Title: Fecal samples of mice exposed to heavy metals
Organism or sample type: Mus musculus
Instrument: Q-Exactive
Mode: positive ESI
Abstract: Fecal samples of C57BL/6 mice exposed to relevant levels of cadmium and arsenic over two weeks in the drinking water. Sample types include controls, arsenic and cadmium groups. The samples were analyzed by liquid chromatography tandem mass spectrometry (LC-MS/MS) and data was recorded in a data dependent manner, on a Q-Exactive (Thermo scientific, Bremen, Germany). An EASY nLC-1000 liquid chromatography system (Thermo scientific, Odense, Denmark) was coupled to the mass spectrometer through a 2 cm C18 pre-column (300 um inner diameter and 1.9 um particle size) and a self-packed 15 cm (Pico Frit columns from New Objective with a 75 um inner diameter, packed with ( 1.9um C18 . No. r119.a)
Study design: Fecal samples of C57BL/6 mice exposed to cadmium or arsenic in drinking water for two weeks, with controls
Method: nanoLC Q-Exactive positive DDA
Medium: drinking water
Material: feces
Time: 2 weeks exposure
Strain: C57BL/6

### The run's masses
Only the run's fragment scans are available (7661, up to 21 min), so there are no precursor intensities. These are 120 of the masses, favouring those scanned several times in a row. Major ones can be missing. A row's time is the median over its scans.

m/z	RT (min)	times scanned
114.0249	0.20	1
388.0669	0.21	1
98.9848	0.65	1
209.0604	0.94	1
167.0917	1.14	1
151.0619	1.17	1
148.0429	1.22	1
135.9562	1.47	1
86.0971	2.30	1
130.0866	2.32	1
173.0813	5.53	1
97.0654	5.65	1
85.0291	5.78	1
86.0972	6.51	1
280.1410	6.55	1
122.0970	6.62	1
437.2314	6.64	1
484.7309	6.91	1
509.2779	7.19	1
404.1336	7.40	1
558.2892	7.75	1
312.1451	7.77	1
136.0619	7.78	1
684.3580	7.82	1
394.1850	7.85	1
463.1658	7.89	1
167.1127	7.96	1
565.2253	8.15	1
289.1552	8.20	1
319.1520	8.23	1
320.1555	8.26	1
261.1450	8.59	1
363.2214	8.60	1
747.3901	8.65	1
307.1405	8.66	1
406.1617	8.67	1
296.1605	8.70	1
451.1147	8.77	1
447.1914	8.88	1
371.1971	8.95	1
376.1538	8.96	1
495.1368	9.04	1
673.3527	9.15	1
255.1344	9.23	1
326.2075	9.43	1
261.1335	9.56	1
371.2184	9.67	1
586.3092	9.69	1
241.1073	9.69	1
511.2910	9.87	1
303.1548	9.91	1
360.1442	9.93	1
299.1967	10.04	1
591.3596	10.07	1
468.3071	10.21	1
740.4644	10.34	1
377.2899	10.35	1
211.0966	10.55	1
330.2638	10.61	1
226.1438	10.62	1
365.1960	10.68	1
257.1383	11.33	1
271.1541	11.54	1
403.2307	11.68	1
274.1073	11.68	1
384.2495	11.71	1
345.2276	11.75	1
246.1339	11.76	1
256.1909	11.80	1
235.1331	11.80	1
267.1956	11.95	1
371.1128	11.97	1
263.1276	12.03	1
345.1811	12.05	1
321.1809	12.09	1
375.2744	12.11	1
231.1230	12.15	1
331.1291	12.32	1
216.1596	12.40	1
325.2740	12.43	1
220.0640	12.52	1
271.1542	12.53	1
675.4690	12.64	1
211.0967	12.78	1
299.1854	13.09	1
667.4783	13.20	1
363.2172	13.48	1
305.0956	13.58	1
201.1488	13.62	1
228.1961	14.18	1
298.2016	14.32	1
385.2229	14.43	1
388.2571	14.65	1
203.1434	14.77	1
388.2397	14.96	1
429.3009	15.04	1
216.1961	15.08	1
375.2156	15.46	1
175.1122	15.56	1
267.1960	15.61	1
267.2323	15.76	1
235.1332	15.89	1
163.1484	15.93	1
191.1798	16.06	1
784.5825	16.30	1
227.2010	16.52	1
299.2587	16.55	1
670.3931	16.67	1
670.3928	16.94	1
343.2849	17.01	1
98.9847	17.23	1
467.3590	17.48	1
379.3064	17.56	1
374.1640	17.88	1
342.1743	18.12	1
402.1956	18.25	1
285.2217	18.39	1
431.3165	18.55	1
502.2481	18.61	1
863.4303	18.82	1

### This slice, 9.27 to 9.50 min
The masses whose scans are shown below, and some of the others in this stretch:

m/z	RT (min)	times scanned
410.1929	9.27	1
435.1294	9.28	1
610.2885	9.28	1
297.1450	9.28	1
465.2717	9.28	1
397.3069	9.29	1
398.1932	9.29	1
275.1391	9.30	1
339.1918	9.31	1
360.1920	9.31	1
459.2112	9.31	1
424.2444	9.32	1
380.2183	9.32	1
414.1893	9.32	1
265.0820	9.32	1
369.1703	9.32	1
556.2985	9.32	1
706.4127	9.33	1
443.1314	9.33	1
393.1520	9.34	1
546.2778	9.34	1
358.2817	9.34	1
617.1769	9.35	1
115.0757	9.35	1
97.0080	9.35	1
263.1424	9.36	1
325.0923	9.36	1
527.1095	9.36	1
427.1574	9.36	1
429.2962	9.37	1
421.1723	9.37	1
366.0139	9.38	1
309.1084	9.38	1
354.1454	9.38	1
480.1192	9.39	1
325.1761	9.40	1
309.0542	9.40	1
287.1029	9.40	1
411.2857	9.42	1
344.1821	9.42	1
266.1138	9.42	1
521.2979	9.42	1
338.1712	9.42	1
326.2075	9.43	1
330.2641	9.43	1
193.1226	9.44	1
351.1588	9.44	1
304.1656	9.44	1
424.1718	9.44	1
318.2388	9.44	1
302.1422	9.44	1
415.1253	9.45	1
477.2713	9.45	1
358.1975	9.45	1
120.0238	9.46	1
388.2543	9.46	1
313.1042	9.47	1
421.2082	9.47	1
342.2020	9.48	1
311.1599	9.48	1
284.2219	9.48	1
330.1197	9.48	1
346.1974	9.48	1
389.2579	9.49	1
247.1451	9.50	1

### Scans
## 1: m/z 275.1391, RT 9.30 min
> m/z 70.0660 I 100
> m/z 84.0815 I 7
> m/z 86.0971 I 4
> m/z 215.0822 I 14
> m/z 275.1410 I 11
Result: Likely formula C15H18N2O3 ([M+H]+, ion C15H19N2O3+). Confidence 0.78.
Assigned peaks: 70.0660 C4H8N+; 84.0815 C5H10N+ loss of C10H9NO3; 86.0971 C5H12N+ loss of C10H7NO3; 215.0822 C12H11N2O2+ loss of C3H8O; 275.1410 precursor

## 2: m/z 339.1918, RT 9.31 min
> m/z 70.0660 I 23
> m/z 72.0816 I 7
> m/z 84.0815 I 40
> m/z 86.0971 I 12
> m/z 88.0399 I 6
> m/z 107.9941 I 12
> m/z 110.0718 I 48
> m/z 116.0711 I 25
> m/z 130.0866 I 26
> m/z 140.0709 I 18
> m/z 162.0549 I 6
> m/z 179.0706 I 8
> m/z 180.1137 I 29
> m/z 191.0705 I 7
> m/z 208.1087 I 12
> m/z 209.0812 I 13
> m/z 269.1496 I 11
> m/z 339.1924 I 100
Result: By mass alone: 116.0711 C5H10NO2+, 110.0718 C5H8N3+, 88.0399 C3H6NO2+, 86.0971 C5H12N+, 84.0815 C5H10N+, 72.0816 C4H10N+, 70.0660 C4H8N+. Commonly read as 110.0718 (histidine immonium), 86.0971 (leucine or isoleucine immonium), 84.0815 (lysine or pipecolate immonium), though other structures fit. No confident formula. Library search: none.

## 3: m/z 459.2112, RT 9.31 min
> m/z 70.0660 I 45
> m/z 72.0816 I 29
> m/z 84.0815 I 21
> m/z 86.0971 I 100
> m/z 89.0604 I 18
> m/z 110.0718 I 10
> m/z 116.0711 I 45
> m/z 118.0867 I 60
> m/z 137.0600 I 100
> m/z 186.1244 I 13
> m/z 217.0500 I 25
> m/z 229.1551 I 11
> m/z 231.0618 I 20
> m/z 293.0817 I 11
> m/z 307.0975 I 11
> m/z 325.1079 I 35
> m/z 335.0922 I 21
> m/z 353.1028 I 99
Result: By mass alone: 118.0867 C5H12NO2+, 116.0711 C5H10NO2+, 89.0604 C4H9O2+, 86.0971 C5H12N+, 84.0815 C5H10N+, 72.0816 C4H10N+, 70.0660 C4H8N+. Commonly read as 89.0604 (polyethylene glycol unit), 84.0815 (lysine or pipecolate immonium), 70.0660 (proline immonium), though other structures fit. No confident formula. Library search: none.

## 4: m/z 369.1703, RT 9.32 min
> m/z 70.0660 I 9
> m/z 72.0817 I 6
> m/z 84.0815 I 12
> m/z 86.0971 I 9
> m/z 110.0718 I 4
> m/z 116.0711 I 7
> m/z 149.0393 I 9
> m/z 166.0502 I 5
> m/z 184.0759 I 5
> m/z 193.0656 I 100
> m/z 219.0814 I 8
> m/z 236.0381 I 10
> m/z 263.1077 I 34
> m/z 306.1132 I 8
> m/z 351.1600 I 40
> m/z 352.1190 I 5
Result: Ion formula probably C14H29N2O7S+. Another ion of the same compound would help confirm this. Confidence 0.63.
Assigned peaks: 70.0660 C4H8N+; 72.0817 C4H10N+; 84.0815 C5H10N+; 86.0971 C5H12N+; 116.0711 C5H10NO2+; 166.0502 C8H8NO3+; 184.0759 C12H10NO+; 219.0814 C8H15N2O3S+ loss of C6H14O4; 263.1077 C10H19N2O4S+ loss of C4H10O3; 351.1600 C14H27N2O6S+ loss of H2O

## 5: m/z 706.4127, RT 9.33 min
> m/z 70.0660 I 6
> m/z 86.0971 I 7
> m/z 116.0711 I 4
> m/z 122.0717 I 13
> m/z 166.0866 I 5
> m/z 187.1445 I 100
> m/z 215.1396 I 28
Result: By mass alone: 122.0717 C6H8N3+, 86.0971 C5H12N+, 70.0660 C4H8N+. No confident formula. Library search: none.

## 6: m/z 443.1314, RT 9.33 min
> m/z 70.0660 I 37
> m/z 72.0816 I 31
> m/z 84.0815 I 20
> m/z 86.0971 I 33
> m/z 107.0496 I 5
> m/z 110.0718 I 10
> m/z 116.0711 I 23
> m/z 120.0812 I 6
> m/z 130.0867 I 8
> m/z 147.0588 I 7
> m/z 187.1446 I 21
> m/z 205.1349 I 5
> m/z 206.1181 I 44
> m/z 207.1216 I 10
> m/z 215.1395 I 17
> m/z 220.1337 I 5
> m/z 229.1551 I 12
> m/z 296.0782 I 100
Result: By mass alone: 120.0812 C8H10N+, 116.0711 C5H10NO2+, 110.0718 C5H8N3+, 86.0971 C5H12N+, 84.0815 C5H10N+, 72.0816 C4H10N+, 70.0660 C4H8N+. Commonly read as 86.0971 (leucine or isoleucine immonium), 84.0815 (lysine or pipecolate immonium), 70.0660 (proline immonium), though other structures fit. Tentative formulas, best first: C19H19N6O7+, score 0.21. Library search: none.

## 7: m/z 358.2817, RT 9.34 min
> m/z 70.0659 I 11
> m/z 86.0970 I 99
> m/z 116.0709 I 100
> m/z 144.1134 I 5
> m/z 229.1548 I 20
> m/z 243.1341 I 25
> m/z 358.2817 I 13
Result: By mass alone: 144.1134 C6H14N3O+, 116.0709 C5H10NO2+, 86.0970 C5H12N+, 70.0659 C4H8N+. Commonly read as 86.0970 (leucine or isoleucine immonium), though other structures fit. Tentative formulas, best first: C17H36N5O3+, score 0.48. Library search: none.

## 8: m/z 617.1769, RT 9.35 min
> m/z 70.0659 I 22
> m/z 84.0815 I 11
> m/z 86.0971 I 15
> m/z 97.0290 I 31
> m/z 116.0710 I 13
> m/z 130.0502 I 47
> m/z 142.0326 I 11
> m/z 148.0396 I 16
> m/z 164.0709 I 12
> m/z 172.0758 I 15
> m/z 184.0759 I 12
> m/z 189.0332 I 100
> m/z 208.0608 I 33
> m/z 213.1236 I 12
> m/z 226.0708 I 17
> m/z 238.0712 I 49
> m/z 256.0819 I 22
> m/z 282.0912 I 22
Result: By mass alone: 130.0502 C5H8NO3+, 116.0710 C5H10NO2+, 97.0290 C5H5O2+, 86.0971 C5H12N+, 84.0815 C5H10N+, 70.0659 C4H8N+. Commonly read as 70.0659 (proline immonium), though other structures fit. No confident formula. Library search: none.

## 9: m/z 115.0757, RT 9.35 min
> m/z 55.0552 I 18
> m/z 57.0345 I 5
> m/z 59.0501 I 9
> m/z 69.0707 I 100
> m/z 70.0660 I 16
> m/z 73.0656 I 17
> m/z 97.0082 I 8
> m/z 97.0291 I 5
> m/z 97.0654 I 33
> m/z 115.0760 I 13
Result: Mass differences fit H2O to 97.0654, C2H2O to 73.0656, CH2O2 to 69.0707, C2H4O2 to 55.0552. By mass alone: 97.0654 C6H9O+, 73.0656 C4H9O+, 70.0660 C4H8N+, 69.0707 C5H9+, 59.0501 C3H7O+, 57.0345 C3H5O+, 55.0552 C4H7+. Commonly read as 70.0660 (proline immonium), though other structures fit. No confident formula. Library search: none.

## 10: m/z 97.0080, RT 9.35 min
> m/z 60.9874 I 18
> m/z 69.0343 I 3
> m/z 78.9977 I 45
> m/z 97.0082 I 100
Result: Mass differences fit H2O to 78.9977, 2 H2O to 60.9874. No confident formula. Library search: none.

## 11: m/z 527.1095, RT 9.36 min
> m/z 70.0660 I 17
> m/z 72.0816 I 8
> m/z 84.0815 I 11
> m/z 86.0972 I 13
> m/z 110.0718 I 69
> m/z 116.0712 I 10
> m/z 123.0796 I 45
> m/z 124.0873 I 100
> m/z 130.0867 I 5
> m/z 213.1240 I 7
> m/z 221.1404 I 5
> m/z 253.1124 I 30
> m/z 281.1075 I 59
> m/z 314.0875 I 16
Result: By mass alone: 124.0873 C6H10N3+, 116.0712 C5H10NO2+, 110.0718 C5H8N3+, 86.0972 C5H12N+, 84.0815 C5H10N+, 72.0816 C4H10N+, 70.0660 C4H8N+. Commonly read as 110.0718 (histidine immonium), 70.0660 (proline immonium), though other structures fit. No confident formula. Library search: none.

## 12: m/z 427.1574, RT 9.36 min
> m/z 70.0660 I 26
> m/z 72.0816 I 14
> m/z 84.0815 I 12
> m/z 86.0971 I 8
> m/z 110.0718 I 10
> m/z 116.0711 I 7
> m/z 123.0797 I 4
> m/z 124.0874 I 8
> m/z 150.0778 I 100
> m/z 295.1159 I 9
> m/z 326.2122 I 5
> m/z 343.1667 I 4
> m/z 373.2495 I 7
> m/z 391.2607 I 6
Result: By mass alone: 124.0874 C6H10N3+, 116.0711 C5H10NO2+, 110.0718 C5H8N3+, 86.0971 C5H12N+, 84.0815 C5H10N+, 72.0816 C4H10N+, 70.0660 C4H8N+. Commonly read as 70.0660 (proline immonium), though other structures fit. Tentative formulas, best first: C16H23N6O8+, score 0.17. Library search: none.

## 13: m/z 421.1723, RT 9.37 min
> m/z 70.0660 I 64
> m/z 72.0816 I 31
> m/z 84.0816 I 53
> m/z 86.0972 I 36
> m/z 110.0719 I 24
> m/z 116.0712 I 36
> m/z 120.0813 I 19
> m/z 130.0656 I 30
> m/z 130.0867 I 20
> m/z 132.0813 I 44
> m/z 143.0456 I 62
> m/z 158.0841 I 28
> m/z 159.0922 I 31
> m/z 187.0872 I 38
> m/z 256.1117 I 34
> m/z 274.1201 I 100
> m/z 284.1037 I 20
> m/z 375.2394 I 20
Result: [M+H]+ of C19H24N4O7; probably CC(O)C(NC(=O)C(Cc1c[nH]c2ccccc12)NC(=O)C(N)CC(=O)O)C(=O)O or a near isomer. Confidence 0.73. Likely class: Polypeptides.
Assigned peaks: 70.0660 C4H8N+; 72.0816 C4H10N+; 84.0816 C5H10N+; 86.0972 C5H12N+; 110.0719 C5H8N3+; 116.0712 C5H10NO2+; 120.0813 C8H10N+; 130.0656 C9H8N+; 130.0867 C6H12NO2+; 132.0813 C9H10N+; 143.0456 C5H7N2O3+; 158.0841 C10H10N2+•; 159.0922 C10H11N2+; 187.0872 C11H11N2O+; 256.1117 C16H16O3+•; 274.1201 C14H16N3O3+ loss of C5H9NO4; 284.1037 C15H14N3O3+ loss of C4H11NO4

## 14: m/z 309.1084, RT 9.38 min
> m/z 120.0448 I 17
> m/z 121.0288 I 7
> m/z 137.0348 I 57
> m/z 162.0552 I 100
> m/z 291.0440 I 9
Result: Tentatively 2-[(4-acetamidobenzoyl)amino]pentanedioic acid, CC(=O)Nc1ccc(C(=O)NC(CCC(=O)O)C(=O)O)cc1 (C14H16N2O6, [M+H]+). Confidence 0.66. Likely class: Carboxylic acids and derivatives.
Assigned peaks: 120.0448 C7H6NO+ loss of C7H11NO5; 121.0288 C7H5O2+ loss of C7H12N2O4; 137.0348 C6H5N2O2+ loss of C8H12O4; 162.0552 C9H8NO2+ loss of C5H9NO4
Ranked candidates for C14H16N2O6 [M+H]+: 2-[(4-acetamidobenzoyl)amino]pentanedioic acid, CC(=O)Nc1ccc(C(=O)NC(CCC(=O)O)C(=O)O)cc1 (66%); none of these (34%)

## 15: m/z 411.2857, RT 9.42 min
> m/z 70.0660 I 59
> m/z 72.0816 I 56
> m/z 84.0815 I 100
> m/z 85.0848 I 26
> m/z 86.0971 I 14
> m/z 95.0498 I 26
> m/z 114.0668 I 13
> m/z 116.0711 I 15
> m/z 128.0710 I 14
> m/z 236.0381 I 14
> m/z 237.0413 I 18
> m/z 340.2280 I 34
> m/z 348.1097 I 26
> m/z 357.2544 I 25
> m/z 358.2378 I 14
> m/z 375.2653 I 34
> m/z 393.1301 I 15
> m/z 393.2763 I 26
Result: Ion formula C22H39N2O5+; adduct and structure open. This scan alone may not settle the call. Confidence 0.94.
Assigned peaks: 70.0660 C4H8N+; 72.0816 C4H10N+; 84.0815 C5H10N+; 86.0971 C5H12N+; 95.0498 C6H7O+; 116.0711 C5H10NO2+; 128.0710 C6H10NO2+; 340.2280 C22H30NO2+; 357.2544 C22H33N2O2+ loss of 3 H2O; 358.2378 C22H32NO3+ loss of 2 H2O + NH3; 375.2653 C22H35N2O3+ loss of 2 H2O; 393.2763 C22H37N2O4+ loss of H2O

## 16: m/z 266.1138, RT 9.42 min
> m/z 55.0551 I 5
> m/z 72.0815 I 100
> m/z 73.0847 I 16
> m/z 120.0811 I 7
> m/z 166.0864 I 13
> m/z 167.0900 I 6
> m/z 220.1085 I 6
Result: Ion formula C12H16N3O4+; adduct and structure open. Confidence 0.99.
Assigned peaks: 55.0551 C4H7+; 72.0815 C4H10N+ loss of C8H6N2O4; 120.0811 C8H10N+ loss of C4H6N2O4; 166.0864 C9H12NO2+ loss of C3H4N2O2; 220.1085 C11H14N3O2+ loss of CH2O2

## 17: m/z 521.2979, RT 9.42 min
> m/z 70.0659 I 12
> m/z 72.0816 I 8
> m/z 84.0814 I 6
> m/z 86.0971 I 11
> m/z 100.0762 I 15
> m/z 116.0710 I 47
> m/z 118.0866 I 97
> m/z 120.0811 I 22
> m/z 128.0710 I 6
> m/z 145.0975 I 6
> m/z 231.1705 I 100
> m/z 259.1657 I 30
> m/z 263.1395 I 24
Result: Ion formula C26H41N4O7+; adduct and structure open. Confidence 0.99. Likely class: Carboxylic acids and derivatives.
Assigned peaks: 70.0659 C4H8N+; 72.0816 C4H10N+; 84.0814 C5H10N+; 86.0971 C5H12N+; 100.0762 C5H10NO+; 116.0710 C5H10NO2+; 118.0866 C5H12NO2+; 120.0811 C8H10N+; 128.0710 C6H10NO2+; 145.0975 C6H13N2O2+; 231.1705 C11H23N2O3+; 259.1657 C12H23N2O4+; 263.1395 C14H19N2O3+

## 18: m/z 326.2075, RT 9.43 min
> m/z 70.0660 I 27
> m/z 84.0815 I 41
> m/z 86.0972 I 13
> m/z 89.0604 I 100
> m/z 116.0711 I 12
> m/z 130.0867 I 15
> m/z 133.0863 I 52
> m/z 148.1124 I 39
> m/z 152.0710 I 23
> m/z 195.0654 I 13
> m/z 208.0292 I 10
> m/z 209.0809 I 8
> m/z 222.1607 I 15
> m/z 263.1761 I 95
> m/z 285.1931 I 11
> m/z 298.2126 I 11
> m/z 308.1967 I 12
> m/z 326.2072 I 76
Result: Ion formula probably C16H28N3O4+. This scan alone may not settle the call. Confidence 0.67.
Assigned peaks: 70.0660 C4H8N+; 84.0815 C5H10N+; 86.0972 C5H12N+; 116.0711 C5H10NO2+; 130.0867 C6H12NO2+ loss of C10H16N2O2; 148.1124 C10H14N+ loss of C6H14N2O4; 152.0710 C8H10NO2+ loss of C8H18N2O2; 195.0654 C10H11O4+ loss of C6H17N3; 209.0809 C11H13O4+ loss of C5H15N3; 222.1607 C12H20N3O+ loss of C4H8O3; 263.1761 C15H23N2O2+ loss of CH5NO2; 298.2126 C15H28N3O3+ loss of CO; 308.1967 C16H26N3O3+ loss of H2O; 326.2072 precursor
Ranked candidates for C16H27N3O4 [M+H]+: Pro-Ile-Pro, CCC(C)C(NC(=O)C1CCCN1)C(=O)N1CCCC1C(=O)O (10%); Ile-Pro-Pro, CCC(C)C(N)C(=O)N1CCCC1C(=O)N1CCCC1C(=O)O (5%); none of these (85%)

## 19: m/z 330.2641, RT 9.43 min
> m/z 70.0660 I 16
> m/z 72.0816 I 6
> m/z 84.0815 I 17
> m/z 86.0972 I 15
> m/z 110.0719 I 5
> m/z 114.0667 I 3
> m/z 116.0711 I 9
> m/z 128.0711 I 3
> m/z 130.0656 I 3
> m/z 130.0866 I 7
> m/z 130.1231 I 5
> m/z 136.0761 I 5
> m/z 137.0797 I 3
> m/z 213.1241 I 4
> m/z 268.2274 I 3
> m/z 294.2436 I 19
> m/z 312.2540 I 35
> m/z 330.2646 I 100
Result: Likely formula C18H35NO4 ([M+H]+, ion C18H36NO4+). Confidence 0.84.
Assigned peaks: 70.0660 C4H8N+; 72.0816 C4H10N+; 84.0815 C5H10N+; 86.0972 C5H12N+; 116.0711 C5H10NO2+; 128.0711 C6H10NO2+; 130.0656 C9H8N+; 130.0866 C6H12NO2+; 130.1231 C7H16NO+; 136.0761 C8H10NO+; 268.2274 C16H30NO2+ loss of C2H6O2; 294.2436 C18H32NO2+ loss of 2 H2O; 312.2540 C18H34NO3+ loss of H2O; 330.2646 precursor

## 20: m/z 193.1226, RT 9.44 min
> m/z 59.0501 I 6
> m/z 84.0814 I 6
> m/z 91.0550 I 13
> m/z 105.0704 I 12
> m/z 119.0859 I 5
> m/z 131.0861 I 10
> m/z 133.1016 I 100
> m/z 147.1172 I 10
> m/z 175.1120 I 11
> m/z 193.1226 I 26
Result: Ion formula C12H17O2+; adduct and structure open. Confidence 1.00.
Assigned peaks: 59.0501 C3H7O+ loss of C9H10O; 91.0550 C7H7+ loss of C5H10O2; 105.0704 C8H9+ loss of C4H8O2; 119.0859 C9H11+ loss of C3H6O2; 131.0861 C10H11+ loss of C2H6O2; 133.1016 C10H13+ loss of C2H4O2; 147.1172 C11H15+ loss of CH2O2; 175.1120 C12H15O+ loss of H2O; 193.1226 precursor

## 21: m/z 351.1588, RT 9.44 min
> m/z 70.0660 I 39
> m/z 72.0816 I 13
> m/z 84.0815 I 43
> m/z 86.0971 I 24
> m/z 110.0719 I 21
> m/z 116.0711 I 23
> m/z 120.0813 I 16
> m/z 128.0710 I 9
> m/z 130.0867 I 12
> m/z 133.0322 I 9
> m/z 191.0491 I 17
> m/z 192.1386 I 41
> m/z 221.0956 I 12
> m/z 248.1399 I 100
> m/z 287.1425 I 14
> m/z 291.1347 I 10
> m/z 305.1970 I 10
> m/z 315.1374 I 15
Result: Ion formula probably C14H27N2O6S+. Confidence 0.77.
Assigned peaks: 70.0660 C4H8N+; 72.0816 C4H10N+; 84.0815 C5H10N+; 86.0971 C5H12N+; 116.0711 C5H10NO2+; 120.0813 C8H10N+; 128.0710 C6H10NO2+; 130.0867 C6H12NO2+; 133.0322 C5H9O2S+; 192.1386 C12H18NO+; 221.0956 C8H17N2O3S+ loss of C6H10O3; 287.1425 C13H23N2O3S+ loss of CH2O2 + H2O; 315.1374 C14H23N2O4S+ loss of 2 H2O

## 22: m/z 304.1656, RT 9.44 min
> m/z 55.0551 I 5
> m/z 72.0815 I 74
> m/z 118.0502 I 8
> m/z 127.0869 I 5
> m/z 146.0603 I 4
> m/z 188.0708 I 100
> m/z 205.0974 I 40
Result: C16H21N3O3, seen as [M+H]+. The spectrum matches Val-trp, CC(C)C(N)C(=O)NC(Cc1c[nH]c2ccccc12)C(=O)O (MSI level 2).
Assigned peaks: 55.0551 C4H7+; 72.0815 C4H10N+ valine immonium; 127.0869 C6H11N2O+ loss of C10H11NO2; 146.0603 C9H8NO+ loss of C7H14N2O2; 188.0708 C11H10NO2+ (piece *C(Cc1c[nH]c2ccccc12)C(=O)O); 205.0974 C11H13N2O2+ (piece *NC(Cc1c[nH]c2ccccc12)C(=O)O)

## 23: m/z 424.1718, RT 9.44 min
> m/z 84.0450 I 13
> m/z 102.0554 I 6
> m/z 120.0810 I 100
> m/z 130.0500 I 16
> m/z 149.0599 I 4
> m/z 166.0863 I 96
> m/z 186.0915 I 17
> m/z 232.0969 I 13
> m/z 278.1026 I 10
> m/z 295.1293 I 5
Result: Likely formula C19H25N3O8 ([M+H]+, ion C19H26N3O8+). Confidence 1.00. Likely class: Carboxylic acids and derivatives.
Assigned peaks: 84.0450 C4H6NO+; 102.0554 C4H8NO2+; 120.0810 C8H10N+; 130.0500 C5H8NO3+; 149.0599 C9H9O2+; 166.0863 C9H12NO2+; 186.0915 C12H12NO+; 232.0969 C13H14NO3+ loss of C6H12N2O5; 278.1026 C14H16NO5+ loss of C5H10N2O3; 295.1293 C14H19N2O5+ loss of C5H7NO3
Ranked candidates for C19H25N3O8 [M+H]+: NC(CCC(=O)NC(CCC(=O)NC(Cc1ccccc1)C(=O)O)C(=O)O)C(=O)O (in silico) (17%); NC(CCC(=O)NC(CCC(=O)O)C(=O)NC(Cc1ccccc1)C(=O)O)C(=O)O (in silico) (3%); none of these (80%)

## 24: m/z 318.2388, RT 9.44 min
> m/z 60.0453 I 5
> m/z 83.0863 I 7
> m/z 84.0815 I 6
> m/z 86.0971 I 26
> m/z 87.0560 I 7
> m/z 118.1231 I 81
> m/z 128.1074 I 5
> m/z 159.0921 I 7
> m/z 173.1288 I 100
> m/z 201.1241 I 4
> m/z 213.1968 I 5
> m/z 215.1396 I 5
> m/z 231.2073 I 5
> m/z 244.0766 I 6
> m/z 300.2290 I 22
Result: Likely formula C15H31N3O4 ([M+H]+, ion C15H32N3O4+). Confidence 0.87.
Assigned peaks: 60.0453 C2H6NO+; 83.0863 C6H11+; 84.0815 C5H10N+; 86.0971 C5H12N+; 87.0560 C3H7N2O+; 118.1231 C6H16NO+; 128.1074 C7H14NO+ loss of C8H18N2O3; 159.0921 C10H11N2+; 173.1288 C8H17N2O2+ loss of C7H15NO2; 201.1241 C9H17N2O3+ loss of C6H15NO; 213.1968 C12H25N2O+ loss of C3H7NO3; 215.1396 C10H19N2O3+ loss of C5H13NO; 231.2073 C12H27N2O2+ loss of C3H5NO2; 300.2290 C15H30N3O3+ loss of H2O

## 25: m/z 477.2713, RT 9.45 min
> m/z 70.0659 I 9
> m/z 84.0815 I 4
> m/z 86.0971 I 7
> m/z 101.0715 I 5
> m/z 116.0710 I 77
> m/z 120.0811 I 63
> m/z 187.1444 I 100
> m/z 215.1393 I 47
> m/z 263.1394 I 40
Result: Likely formula C24H36N4O6 ([M+H]+, ion C24H37N4O6+). Confidence 0.99. Likely class: Polypeptides.
Assigned peaks: 70.0659 C4H8N+; 84.0815 C5H10N+; 86.0971 C5H12N+; 101.0715 C4H9N2O+; 116.0710 C5H10NO2+; 120.0811 C8H10N+; 187.1444 C9H19N2O2+; 215.1393 C10H19N2O3+; 263.1394 C14H19N2O3+
Ranked candidates for C24H36N4O6 [M+H]+: CCC(C)C(NC(=O)C(N)C(C)O)C(=O)NC(Cc1ccccc1)C(=O)N1CCCC1C(=O)O (in silico) (19%); CC(C)CC(NC(=O)C(N)C(C)O)C(=O)NC(Cc1ccccc1)C(=O)N1CCCC1C(=O)O (in silico) (3%); none of these (78%)

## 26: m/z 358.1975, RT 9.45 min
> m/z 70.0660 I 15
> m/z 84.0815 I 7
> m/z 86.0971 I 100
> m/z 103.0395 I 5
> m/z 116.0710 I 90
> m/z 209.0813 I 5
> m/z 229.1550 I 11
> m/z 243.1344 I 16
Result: Likely formula C16H27N3O6 ([M+H]+, ion C16H28N3O6+). Confidence 0.94. Likely class: Carboxylic acids and derivatives.
Assigned peaks: 70.0660 C4H8N+; 84.0815 C5H10N+; 86.0971 C5H12N+; 103.0395 C4H7O3+; 116.0710 C5H10NO2+; 209.0813 C11H13O4+ loss of C5H15N3O2; 229.1550 C11H21N2O3+ loss of C5H7NO3; 243.1344 C11H19N2O4+ loss of C5H9NO2
Ranked candidates for C16H27N3O6 [M+H]+: CCC(C)C(NC(=O)C(CO)NC(C)=O)C(=O)N1CCCC1C(=O)O (in silico) (12%); none of these (88%)

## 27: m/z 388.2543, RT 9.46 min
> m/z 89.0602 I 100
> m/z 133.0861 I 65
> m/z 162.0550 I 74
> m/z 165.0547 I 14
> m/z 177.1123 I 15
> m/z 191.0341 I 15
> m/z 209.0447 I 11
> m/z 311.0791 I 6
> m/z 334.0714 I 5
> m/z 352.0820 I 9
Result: Ion formula C16H38NO9+; adduct and structure open. Confidence 0.99.
Assigned peaks: 89.0602 C4H9O2+; 133.0861 C6H13O3+; 162.0550 C9H8NO2+; 165.0547 C9H9O3+; 177.1123 C8H17O4+

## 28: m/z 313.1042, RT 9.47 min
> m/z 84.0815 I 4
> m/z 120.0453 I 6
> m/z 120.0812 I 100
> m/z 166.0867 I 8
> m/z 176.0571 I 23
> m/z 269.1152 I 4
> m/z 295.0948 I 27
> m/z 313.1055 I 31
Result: [M+H]+ of C14H12N6O3: Pteroic acid, Nc1nc(O)c2nc(CNc3ccc(C(=O)O)cc3)cnc2n1. Confidence 0.91. Likely class: Pteridines and derivatives.
Assigned peaks: 120.0453 C7H6NO+ loss of C7H7N5O2; 120.0812 C8H10N+ loss of C6H3N5O3; 176.0571 C7H6N5O+ (piece *Cc1cnc2nc(N)nc(O)c2n1); 269.1152 C13H13N6O+ loss of CO2; 295.0948 C14H11N6O2+ loss of H2O; 313.1055 precursor
Ranked candidates for C14H12N6O3 [M+H]+: Pteroic acid, Nc1nc(O)c2nc(CNc3ccc(C(=O)O)cc3)cnc2n1 (91%); none of these (9%)

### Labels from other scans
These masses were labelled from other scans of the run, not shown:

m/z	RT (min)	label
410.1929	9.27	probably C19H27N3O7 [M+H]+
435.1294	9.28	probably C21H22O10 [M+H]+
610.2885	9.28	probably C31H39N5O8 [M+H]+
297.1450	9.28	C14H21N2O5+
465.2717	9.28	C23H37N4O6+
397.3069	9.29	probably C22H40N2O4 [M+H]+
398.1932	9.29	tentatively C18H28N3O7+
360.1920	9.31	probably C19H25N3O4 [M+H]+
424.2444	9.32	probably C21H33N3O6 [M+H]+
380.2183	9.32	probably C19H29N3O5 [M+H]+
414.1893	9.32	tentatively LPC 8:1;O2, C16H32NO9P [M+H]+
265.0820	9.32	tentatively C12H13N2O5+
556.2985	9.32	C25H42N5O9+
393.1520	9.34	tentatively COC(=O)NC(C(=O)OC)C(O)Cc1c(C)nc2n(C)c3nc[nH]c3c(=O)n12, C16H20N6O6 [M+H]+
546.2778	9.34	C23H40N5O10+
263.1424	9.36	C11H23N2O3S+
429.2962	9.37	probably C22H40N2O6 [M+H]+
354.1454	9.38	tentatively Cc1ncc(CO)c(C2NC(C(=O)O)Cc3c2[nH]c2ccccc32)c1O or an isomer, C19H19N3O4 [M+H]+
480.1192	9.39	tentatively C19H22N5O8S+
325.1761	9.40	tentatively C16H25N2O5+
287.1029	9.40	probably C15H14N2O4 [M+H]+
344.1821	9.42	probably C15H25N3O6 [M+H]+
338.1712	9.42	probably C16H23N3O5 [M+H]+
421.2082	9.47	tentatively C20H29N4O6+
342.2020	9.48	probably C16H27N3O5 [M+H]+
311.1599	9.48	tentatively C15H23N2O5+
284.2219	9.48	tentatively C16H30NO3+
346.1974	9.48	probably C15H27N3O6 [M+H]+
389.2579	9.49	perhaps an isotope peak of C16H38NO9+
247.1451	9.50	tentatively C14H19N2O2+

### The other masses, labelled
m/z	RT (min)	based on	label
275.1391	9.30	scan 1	probably C15H18N2O3 [M+H]+
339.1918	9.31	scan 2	not assigned
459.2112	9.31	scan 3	not assigned
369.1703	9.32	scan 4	tentatively C14H29N2O7S+
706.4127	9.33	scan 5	not assigned
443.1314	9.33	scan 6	not assigned
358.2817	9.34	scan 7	not assigned
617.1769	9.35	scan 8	not assigned
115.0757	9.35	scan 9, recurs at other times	not assigned (perhaps background, or a peak's tail)
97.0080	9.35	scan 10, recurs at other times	not assigned (perhaps background, or a peak's tail)
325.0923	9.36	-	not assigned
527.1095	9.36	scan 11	not assigned
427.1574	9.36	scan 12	not assigned
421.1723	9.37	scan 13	likely CC(O)C(NC(=O)C(Cc1c[nH]c2ccccc12)NC(=O)C(N)CC(=O)O)C(=O)O or an isomer, C19H24N4O7 [M+H]+
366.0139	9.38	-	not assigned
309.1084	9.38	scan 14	tentatively 2-[(4-acetamidobenzoyl)amino]pentanedioic acid, C14H16N2O6 [M+H]+
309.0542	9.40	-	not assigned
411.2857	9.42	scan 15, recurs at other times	probably C22H39N2O5+ (perhaps background, or a peak's tail)
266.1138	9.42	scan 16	C12H16N3O4+
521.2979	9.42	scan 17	C26H41N4O7+
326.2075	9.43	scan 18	tentatively C16H28N3O4+
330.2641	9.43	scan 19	probably C18H35NO4 [M+H]+
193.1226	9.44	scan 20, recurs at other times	C12H17O2+ (perhaps background, or a peak's tail)
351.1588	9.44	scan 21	tentatively C14H27N2O6S+
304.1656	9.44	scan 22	putatively Val-trp, C16H21N3O3 [M+H]+
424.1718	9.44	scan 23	probably C19H25N3O8 [M+H]+
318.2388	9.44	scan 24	probably C15H31N3O4 [M+H]+
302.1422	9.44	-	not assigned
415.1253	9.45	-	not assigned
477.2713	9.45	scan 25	probably C24H36N4O6 [M+H]+
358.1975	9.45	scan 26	probably C16H27N3O6 [M+H]+
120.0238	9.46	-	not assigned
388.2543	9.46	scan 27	C16H38NO9+
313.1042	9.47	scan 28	Pteroic acid, C14H12N6O3 [M+H]+
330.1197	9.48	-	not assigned